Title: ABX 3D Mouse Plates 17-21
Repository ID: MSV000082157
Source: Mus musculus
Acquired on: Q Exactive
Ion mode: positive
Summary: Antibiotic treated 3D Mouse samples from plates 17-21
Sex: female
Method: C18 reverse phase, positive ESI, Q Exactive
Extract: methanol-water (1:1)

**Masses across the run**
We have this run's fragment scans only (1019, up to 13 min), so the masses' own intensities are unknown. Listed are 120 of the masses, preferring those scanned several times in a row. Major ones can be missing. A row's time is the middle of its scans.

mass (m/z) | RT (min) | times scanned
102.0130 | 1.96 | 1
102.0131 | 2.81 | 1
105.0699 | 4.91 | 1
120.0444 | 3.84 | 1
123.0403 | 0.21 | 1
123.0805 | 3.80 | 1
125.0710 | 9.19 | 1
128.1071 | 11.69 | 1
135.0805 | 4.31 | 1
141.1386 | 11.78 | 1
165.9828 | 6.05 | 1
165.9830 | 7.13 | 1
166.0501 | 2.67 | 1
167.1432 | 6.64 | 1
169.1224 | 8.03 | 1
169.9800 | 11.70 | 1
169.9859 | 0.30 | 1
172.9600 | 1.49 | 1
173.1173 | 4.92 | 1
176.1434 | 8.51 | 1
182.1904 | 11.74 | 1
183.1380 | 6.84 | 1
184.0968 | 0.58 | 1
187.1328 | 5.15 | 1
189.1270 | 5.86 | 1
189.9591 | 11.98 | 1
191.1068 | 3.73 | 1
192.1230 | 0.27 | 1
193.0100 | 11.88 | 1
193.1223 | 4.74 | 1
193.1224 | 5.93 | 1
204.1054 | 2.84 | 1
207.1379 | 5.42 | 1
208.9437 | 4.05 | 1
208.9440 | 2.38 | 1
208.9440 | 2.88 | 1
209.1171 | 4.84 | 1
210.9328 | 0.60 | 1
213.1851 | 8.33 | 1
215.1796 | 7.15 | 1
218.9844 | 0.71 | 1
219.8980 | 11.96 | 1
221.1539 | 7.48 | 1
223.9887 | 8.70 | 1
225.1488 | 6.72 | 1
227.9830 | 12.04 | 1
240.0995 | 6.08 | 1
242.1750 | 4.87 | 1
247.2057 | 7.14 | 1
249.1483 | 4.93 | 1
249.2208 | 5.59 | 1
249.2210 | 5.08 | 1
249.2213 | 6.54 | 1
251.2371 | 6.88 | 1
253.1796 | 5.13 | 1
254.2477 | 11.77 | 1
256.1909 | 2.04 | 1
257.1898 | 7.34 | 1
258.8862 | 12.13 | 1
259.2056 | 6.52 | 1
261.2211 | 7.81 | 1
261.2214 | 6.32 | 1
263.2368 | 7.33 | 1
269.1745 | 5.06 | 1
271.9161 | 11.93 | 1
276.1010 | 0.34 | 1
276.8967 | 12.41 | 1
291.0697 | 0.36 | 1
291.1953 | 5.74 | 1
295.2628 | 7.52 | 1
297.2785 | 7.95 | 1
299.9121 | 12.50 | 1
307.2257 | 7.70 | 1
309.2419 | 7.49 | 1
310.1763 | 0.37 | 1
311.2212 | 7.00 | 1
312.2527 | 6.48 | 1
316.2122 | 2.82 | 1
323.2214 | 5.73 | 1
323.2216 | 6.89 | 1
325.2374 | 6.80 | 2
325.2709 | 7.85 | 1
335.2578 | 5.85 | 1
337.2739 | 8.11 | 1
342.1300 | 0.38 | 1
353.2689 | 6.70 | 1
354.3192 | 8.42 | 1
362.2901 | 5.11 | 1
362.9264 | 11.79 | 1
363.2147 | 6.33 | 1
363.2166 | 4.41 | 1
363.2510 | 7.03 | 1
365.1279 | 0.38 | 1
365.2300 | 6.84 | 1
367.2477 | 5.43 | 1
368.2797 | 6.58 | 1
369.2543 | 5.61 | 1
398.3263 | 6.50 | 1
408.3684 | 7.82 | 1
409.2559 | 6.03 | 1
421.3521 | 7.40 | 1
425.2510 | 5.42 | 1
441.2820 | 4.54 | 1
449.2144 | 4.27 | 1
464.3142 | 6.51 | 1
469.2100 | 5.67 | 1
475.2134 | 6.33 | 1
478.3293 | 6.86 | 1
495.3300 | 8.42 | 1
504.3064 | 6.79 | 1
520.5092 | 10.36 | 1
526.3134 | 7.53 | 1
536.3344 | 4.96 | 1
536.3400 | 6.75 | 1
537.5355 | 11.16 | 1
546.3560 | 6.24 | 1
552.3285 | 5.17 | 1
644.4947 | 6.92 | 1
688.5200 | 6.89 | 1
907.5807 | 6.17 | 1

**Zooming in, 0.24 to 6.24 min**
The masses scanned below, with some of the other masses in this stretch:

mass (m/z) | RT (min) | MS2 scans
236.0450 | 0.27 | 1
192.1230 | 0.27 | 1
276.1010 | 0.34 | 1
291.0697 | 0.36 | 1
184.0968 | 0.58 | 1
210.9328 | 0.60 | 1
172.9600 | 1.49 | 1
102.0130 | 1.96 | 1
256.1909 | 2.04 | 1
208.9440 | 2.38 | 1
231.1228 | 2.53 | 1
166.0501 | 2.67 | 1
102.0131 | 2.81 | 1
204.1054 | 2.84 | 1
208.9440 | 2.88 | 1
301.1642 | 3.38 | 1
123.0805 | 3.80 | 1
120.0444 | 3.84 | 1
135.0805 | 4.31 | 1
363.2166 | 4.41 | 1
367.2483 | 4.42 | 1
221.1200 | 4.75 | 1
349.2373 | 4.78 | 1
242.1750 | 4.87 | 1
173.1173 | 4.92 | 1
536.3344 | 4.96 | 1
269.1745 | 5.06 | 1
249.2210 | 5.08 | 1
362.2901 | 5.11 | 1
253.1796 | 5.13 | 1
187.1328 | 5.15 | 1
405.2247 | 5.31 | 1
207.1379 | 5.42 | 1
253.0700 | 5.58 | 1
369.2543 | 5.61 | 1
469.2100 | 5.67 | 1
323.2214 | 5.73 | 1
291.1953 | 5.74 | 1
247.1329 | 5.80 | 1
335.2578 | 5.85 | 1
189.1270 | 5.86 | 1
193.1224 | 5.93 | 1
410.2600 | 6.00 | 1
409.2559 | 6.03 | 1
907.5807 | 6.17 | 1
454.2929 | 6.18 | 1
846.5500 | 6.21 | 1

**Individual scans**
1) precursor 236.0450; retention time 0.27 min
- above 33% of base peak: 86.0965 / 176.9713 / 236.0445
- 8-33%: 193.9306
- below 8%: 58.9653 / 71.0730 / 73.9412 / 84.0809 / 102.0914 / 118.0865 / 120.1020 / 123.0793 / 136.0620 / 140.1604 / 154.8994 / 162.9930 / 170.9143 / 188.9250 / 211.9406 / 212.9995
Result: Ion formula C6H16KNO4P+; adduct and structure open. This ion alone may not settle the call. Estimated probability 0.98.
Annotated peaks:
m/z 84.0809 C5H10N+
m/z 86.0965 C5H12N+
m/z 102.0914 C5H12NO+
m/z 176.9713 C3H7KO4P+ loss of C3H9N
m/z 236.0445 precursor

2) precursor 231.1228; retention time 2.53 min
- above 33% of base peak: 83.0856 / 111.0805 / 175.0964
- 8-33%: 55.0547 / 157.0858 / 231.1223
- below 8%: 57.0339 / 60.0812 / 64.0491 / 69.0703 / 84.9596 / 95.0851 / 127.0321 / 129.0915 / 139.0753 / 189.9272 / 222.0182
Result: Ion formula C11H19O5+; adduct and structure open. Estimated probability 0.99.
Annotated peaks:
m/z 55.0547 C4H7+
m/z 57.0339 C3H5O+
m/z 69.0703 C5H9+
m/z 83.0856 C6H11+
m/z 95.0851 C7H11+
m/z 111.0805 C7H11O+
m/z 129.0915 C7H13O2+
m/z 139.0753 C8H11O2+ loss of C3H8O3
m/z 157.0858 C8H13O3+ loss of C3H6O2
m/z 175.0964 C8H15O4+ loss of C3H4O
m/z 231.1223 precursor
Structure candidates for C11H18O5 [M+H]+, most likely first:
8-(oxiran-2-ylmethoxy)-8-oxooctanoic acid, O=C(O)CCCCCCC(=O)OCC1CO1 (24%)
O=C1CCCCCCC(=O)OC(CO)CO1 (in silico) (3%)
other (73%)

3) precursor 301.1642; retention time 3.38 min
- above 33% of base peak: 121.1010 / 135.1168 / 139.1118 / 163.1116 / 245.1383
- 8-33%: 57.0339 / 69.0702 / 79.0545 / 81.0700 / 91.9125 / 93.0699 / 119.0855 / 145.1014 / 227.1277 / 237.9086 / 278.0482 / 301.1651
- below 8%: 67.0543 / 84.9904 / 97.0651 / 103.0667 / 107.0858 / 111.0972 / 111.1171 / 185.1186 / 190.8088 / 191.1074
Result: Ion formula C15H25O6+; adduct and structure open. Estimated probability 0.99.
Annotated peaks:
m/z 57.0339 C3H5O+
m/z 67.0543 C5H7+
m/z 69.0702 C5H9+
m/z 79.0545 C6H7+
m/z 81.0700 C6H9+
m/z 93.0699 C7H9+
m/z 97.0651 C6H9O+
m/z 107.0858 C8H11+
m/z 111.1171 C8H15+
m/z 119.0855 C9H11+
m/z 121.1010 C9H13+
m/z 135.1168 C10H15+
m/z 139.1118 C9H15O+
m/z 145.1014 C11H13+
m/z 163.1116 C11H15O+
m/z 191.1074 C12H15O2+
m/z 227.1277 C12H19O4+ loss of C3H6O2
m/z 245.1383 C12H21O5+ loss of C3H4O
m/z 301.1651 precursor

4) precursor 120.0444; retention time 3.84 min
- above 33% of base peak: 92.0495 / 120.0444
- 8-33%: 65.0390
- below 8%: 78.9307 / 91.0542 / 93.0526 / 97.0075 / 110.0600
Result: C7H7NO2, seen as [M+H-H2O]+; assigned to 2-Aminobenzoic acid, Nc1ccccc1C(=O)O. Estimated probability 0.93.
Annotated peaks:
m/z 65.0390 C5H5+ loss of C2HNO
m/z 92.0495 C6H6N+ loss of CO
m/z 120.0444 precursor
Structure candidates for C7H7NO2 [M+H-H2O]+, most likely first:
2-Aminobenzoic acid, Nc1ccccc1C(=O)O (93%)
other (7%)

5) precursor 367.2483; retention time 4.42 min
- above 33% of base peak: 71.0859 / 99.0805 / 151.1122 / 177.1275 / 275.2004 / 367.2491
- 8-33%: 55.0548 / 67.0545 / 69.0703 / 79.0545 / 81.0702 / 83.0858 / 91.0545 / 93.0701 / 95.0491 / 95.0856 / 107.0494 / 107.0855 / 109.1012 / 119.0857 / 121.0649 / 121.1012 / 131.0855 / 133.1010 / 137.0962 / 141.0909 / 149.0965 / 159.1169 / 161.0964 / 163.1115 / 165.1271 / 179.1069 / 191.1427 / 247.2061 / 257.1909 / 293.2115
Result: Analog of MG 18:3; mass difference +13.9793, +O -H2. So [M+H]+ of C21H34O5. The formula is firmer than the structure.
Annotated peaks:
m/z 55.0548 C4H7+
m/z 67.0545 C5H7+
m/z 69.0703 C5H9+
m/z 79.0545 C6H7+
m/z 81.0702 C6H9+
m/z 83.0858 C6H11+
m/z 91.0545 C7H7+
m/z 93.0701 C7H9+
m/z 95.0491 C6H7O+
m/z 95.0856 C7H11+
m/z 99.0805 C6H11O+
m/z 107.0494 C7H7O+
m/z 107.0855 C8H11+
m/z 109.1012 C8H13+
m/z 119.0857 C9H11+
m/z 121.0649 C8H9O+
m/z 121.1012 C9H13+
m/z 131.0855 C10H11+
m/z 133.1010 C10H13+
m/z 137.0962 C9H13O+
m/z 149.0965 C10H13O+
m/z 151.1122 C10H15O+
m/z 159.1169 C12H15+
m/z 161.0964 C11H13O+
m/z 163.1115 C11H15O+
m/z 177.1275 C12H17O+
m/z 191.1427 C13H19O+
m/z 247.2061 C17H27O+
m/z 257.1909 C18H25O+
m/z 275.2004 C18H27O2+ loss of C3H8O3
m/z 367.2491 precursor

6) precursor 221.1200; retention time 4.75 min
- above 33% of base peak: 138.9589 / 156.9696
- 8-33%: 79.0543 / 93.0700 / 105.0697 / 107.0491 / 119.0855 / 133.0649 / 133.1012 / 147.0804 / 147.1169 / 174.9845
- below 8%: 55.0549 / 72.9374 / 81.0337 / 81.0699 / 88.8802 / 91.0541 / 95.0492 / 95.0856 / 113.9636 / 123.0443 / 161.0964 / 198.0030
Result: No annotation.

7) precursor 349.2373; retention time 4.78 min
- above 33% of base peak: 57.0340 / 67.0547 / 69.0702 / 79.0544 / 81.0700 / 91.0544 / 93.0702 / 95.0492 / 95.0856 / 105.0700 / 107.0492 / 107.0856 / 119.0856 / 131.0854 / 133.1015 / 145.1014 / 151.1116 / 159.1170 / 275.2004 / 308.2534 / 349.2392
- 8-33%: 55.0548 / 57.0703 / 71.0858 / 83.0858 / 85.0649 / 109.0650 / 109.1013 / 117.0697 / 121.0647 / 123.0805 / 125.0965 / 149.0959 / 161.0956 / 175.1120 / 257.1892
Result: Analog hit: FA 18:3;O2 | [M+H-H2O]+ | delta +56.0262 | +C3H4O. That gives C21H33O4+. The formula is firmer than the structure.
Annotated peaks:
m/z 55.0548 C4H7+
m/z 57.0340 C3H5O+
m/z 67.0547 C5H7+
m/z 69.0702 C5H9+
m/z 79.0544 C6H7+
m/z 81.0700 C6H9+
m/z 83.0858 C6H11+
m/z 85.0649 C5H9O+
m/z 91.0544 C7H7+
m/z 93.0702 C7H9+
m/z 95.0492 C6H7O+
m/z 95.0856 C7H11+
m/z 105.0700 C8H9+
m/z 107.0492 C7H7O+
m/z 107.0856 C8H11+
m/z 109.0650 C7H9O+
m/z 109.1013 C8H13+
m/z 117.0697 C9H9+
m/z 119.0856 C9H11+
m/z 121.0647 C8H9O+
m/z 123.0805 C8H11O+
m/z 125.0965 C8H13O+
m/z 131.0854 C10H11+
m/z 133.1015 C10H13+
m/z 145.1014 C11H13+
m/z 149.0959 C10H13O+
m/z 151.1116 C10H15O+
m/z 159.1170 C12H15+
m/z 161.0956 C11H13O+
m/z 175.1120 C12H15O+
m/z 275.2004 C18H27O2+ loss of C3H6O2
m/z 349.2392 precursor

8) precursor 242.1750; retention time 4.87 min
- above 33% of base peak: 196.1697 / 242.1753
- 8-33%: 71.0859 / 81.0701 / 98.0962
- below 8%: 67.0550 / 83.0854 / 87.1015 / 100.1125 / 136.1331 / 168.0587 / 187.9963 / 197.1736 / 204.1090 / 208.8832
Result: C13H24NO3+; most likely C13H23NO3 as [M+H]+. No structure assigned. Estimated probability 0.96. Class: Carboxylic acids and derivatives.
Annotated peaks:
m/z 71.0859 C5H11+
m/z 81.0701 C6H9+
m/z 83.0854 C6H11+
m/z 98.0962 C6H12N+
m/z 196.1697 C12H22NO+ loss of CH2O2
m/z 242.1753 precursor

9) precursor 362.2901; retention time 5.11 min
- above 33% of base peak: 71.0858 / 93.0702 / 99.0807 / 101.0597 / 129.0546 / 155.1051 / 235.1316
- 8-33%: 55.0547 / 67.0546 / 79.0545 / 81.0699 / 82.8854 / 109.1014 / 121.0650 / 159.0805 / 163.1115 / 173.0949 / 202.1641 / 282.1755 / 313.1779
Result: Ion formula C19H40NO5+; adduct and structure open. Estimated probability 0.94.
Annotated peaks:
m/z 55.0547 C4H7+
m/z 67.0546 C5H7+
m/z 71.0858 C5H11+
m/z 79.0545 C6H7+
m/z 81.0699 C6H9+
m/z 93.0702 C7H9+
m/z 99.0807 C6H11O+
m/z 101.0597 C5H9O2+
m/z 109.1014 C8H13+
m/z 121.0650 C8H9O+
m/z 129.0546 C6H9O3+
m/z 159.0805 C11H11O+
m/z 163.1115 C11H15O+
Structure candidates for C19H36O5 [M+NH4]+, most likely first:
methyl 8-(5-octyl-1,2,4-trioxolan-3-yl)octanoate, CCCCCCCCC1OOC(CCCCCCCC(=O)OC)O1 (13%)
CCCCCC1OC(C(O)CCCCCCCC(=O)OC)CC1O (4%)
other (83%)

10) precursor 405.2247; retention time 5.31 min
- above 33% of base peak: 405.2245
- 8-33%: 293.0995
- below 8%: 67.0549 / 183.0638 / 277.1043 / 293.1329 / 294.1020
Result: C21H34NaO6+; most likely C21H34O6 as [M+Na]+. No structure assigned. Estimated probability 0.97.
Annotated peaks:
m/z 67.0549 C5H7+
m/z 277.1043 C13H18NaO5+
m/z 293.0995 C13H18NaO6+
m/z 405.2245 precursor

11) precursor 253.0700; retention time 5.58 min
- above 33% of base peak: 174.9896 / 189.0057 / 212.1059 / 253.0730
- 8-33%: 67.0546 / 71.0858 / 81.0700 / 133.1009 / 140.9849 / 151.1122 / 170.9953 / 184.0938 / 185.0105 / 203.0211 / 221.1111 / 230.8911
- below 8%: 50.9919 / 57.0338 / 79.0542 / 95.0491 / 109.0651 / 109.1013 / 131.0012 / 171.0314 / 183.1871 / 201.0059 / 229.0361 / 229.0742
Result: Low-mass fragments fit 109.0651 C7H9O+, 95.0491 C6H7O+, 81.0700 C6H9+, 79.0542 C6H7+, 71.0858 C5H11+, 67.0546 C5H7+, 57.0338 C3H5O+.

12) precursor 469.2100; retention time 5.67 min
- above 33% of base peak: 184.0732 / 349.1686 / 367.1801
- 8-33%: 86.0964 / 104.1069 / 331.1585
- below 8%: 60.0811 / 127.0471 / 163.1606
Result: Low-mass fragments fit 104.1069 C5H14NO+, 86.0964 C5H12N+, 60.0811 C3H10N+. Possible markers: 104.1069 (choline).

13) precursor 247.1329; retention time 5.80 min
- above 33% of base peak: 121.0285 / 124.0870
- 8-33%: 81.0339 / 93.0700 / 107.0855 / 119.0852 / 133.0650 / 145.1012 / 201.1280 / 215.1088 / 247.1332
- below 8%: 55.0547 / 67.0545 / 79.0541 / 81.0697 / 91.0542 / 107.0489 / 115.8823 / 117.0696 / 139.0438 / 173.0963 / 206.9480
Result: Ion formula C15H19O3+; adduct and structure open. Estimated probability 1.00.
Annotated peaks:
m/z 55.0547 C4H7+
m/z 67.0545 C5H7+
m/z 79.0541 C6H7+
m/z 81.0339 C5H5O+
m/z 81.0697 C6H9+
m/z 91.0542 C7H7+
m/z 93.0700 C7H9+
m/z 107.0489 C7H7O+
m/z 107.0855 C8H11+
m/z 117.0696 C9H9+
m/z 119.0852 C9H11+
m/z 121.0285 C7H5O2+
m/z 133.0650 C9H9O+
m/z 145.1012 C11H13+
m/z 173.0963 C12H13O+ loss of C3H6O2
m/z 201.1280 C14H17O+ loss of CH2O2
m/z 247.1332 precursor
Structure candidates for C15H18O3 [M+H]+, most likely first:
Loxoprofen, CC(C(=O)O)c1ccc(CC2CCCC2=O)cc1 (10%)
other (90%)

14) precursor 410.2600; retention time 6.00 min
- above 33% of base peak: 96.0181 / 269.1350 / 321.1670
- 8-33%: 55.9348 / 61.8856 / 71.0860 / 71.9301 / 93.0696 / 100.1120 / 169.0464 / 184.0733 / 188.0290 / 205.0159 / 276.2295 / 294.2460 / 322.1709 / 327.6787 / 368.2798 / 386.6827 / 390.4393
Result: Best ion formula, uncertain: C21H38NaO6+. The selected precursor is its M+1 isotope peak. Estimated probability 0.76.

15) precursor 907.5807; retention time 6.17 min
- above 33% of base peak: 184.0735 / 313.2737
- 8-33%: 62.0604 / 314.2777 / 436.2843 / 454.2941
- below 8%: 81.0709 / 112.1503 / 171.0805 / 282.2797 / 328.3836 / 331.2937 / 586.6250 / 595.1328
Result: Ion formula C42H89N2O14P2+; adduct and structure open. Estimated probability 0.97. Class: Glycerophospholipids.
Annotated peaks:
m/z 62.0604 C2H8NO+
m/z 184.0735 C5H15NO4P+
m/z 282.2797 C18H36NO+
m/z 313.2737 C19H37O3+
m/z 436.2843 C28H38NO3+

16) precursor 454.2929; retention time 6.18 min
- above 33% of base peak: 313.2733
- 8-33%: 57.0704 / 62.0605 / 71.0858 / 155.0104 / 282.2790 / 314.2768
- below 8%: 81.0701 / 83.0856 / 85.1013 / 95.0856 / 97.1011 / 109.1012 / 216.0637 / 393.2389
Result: Fragments are those of a lysophosphatidylethanolamine. Mass fits LPE 16:0, C21H44NO7P, as [M+H]+. Branching and the place of the chain on the backbone are not determined.
Annotated peaks:
m/z 57.0704 C4H9+
m/z 62.0605 C2H8NO+
m/z 71.0858 C5H11+
m/z 85.1013 C6H13+
m/z 95.0856 C7H11+
m/z 109.1012 C8H13+
m/z 155.0104 C3H8O5P+
m/z 282.2790 C18H36NO+
m/z 313.2733 C19H37O3+

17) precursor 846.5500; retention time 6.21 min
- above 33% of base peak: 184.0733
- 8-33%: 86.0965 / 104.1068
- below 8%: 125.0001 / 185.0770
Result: A weak lead: PC 36:4;O4, C44H80NO12P, [M+H]+. Estimated probability 0.50.
Annotated peaks:
m/z 86.0965 C5H12N+
m/z 104.1068 C5H14NO+
m/z 184.0733 C5H15NO4P+

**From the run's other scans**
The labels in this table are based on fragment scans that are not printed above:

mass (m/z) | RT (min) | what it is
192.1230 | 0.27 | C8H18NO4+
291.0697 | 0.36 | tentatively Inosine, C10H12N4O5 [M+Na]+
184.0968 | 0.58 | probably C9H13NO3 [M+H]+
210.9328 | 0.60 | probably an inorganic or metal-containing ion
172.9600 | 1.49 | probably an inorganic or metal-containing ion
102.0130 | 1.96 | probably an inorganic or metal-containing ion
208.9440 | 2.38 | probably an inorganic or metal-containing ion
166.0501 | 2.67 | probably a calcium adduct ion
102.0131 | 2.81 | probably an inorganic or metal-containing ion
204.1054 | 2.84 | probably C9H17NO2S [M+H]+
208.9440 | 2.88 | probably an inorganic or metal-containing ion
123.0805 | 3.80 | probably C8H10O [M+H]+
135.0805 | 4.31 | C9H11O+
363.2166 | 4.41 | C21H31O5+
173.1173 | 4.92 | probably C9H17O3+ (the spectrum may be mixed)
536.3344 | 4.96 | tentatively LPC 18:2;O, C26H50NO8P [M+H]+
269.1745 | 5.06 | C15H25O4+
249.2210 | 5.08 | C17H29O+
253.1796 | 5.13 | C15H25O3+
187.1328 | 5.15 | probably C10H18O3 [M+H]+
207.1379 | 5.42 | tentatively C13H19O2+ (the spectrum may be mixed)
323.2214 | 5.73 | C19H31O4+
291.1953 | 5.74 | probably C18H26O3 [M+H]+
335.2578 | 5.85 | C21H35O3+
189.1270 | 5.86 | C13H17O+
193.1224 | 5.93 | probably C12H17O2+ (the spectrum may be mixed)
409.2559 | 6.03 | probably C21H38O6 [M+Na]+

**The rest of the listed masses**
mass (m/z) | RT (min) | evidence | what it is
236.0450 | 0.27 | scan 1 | probably C6H16KNO4P+
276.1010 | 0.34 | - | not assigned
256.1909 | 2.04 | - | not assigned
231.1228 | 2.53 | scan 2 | C11H19O5+
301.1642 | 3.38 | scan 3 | C15H25O6+
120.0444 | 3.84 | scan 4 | 2-Aminobenzoic acid, C7H7NO2 [M+H-H2O]+
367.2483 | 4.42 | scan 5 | probably C21H34O5 [M+H]+
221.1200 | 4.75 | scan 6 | not assigned
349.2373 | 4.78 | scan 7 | C21H33O4+
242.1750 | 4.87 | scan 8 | probably C13H23NO3 [M+H]+
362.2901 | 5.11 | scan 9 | C19H40NO5+
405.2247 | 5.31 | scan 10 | probably C21H34O6 [M+Na]+
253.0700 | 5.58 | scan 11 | not assigned
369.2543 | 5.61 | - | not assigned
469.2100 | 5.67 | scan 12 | not assigned
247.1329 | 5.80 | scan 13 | C15H19O3+
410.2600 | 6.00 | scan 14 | perhaps an isotope peak of C21H38NaO6+
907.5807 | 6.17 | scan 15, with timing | probably [2M+H]+ of the molecule that gives 454.2929 (LPE 16:0)
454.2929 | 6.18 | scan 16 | LPE 16:0, C21H44NO7P [M+H]+
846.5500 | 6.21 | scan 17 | tentatively PC 36:4;O4, C44H80NO12P [M+H]+

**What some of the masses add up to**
- At 6.18 min, 2 masses probably come from one molecule, LPE 16:0 (C21H44NO7P): 454.2929 [M+H]+ and 907.5807 [2M+H]+.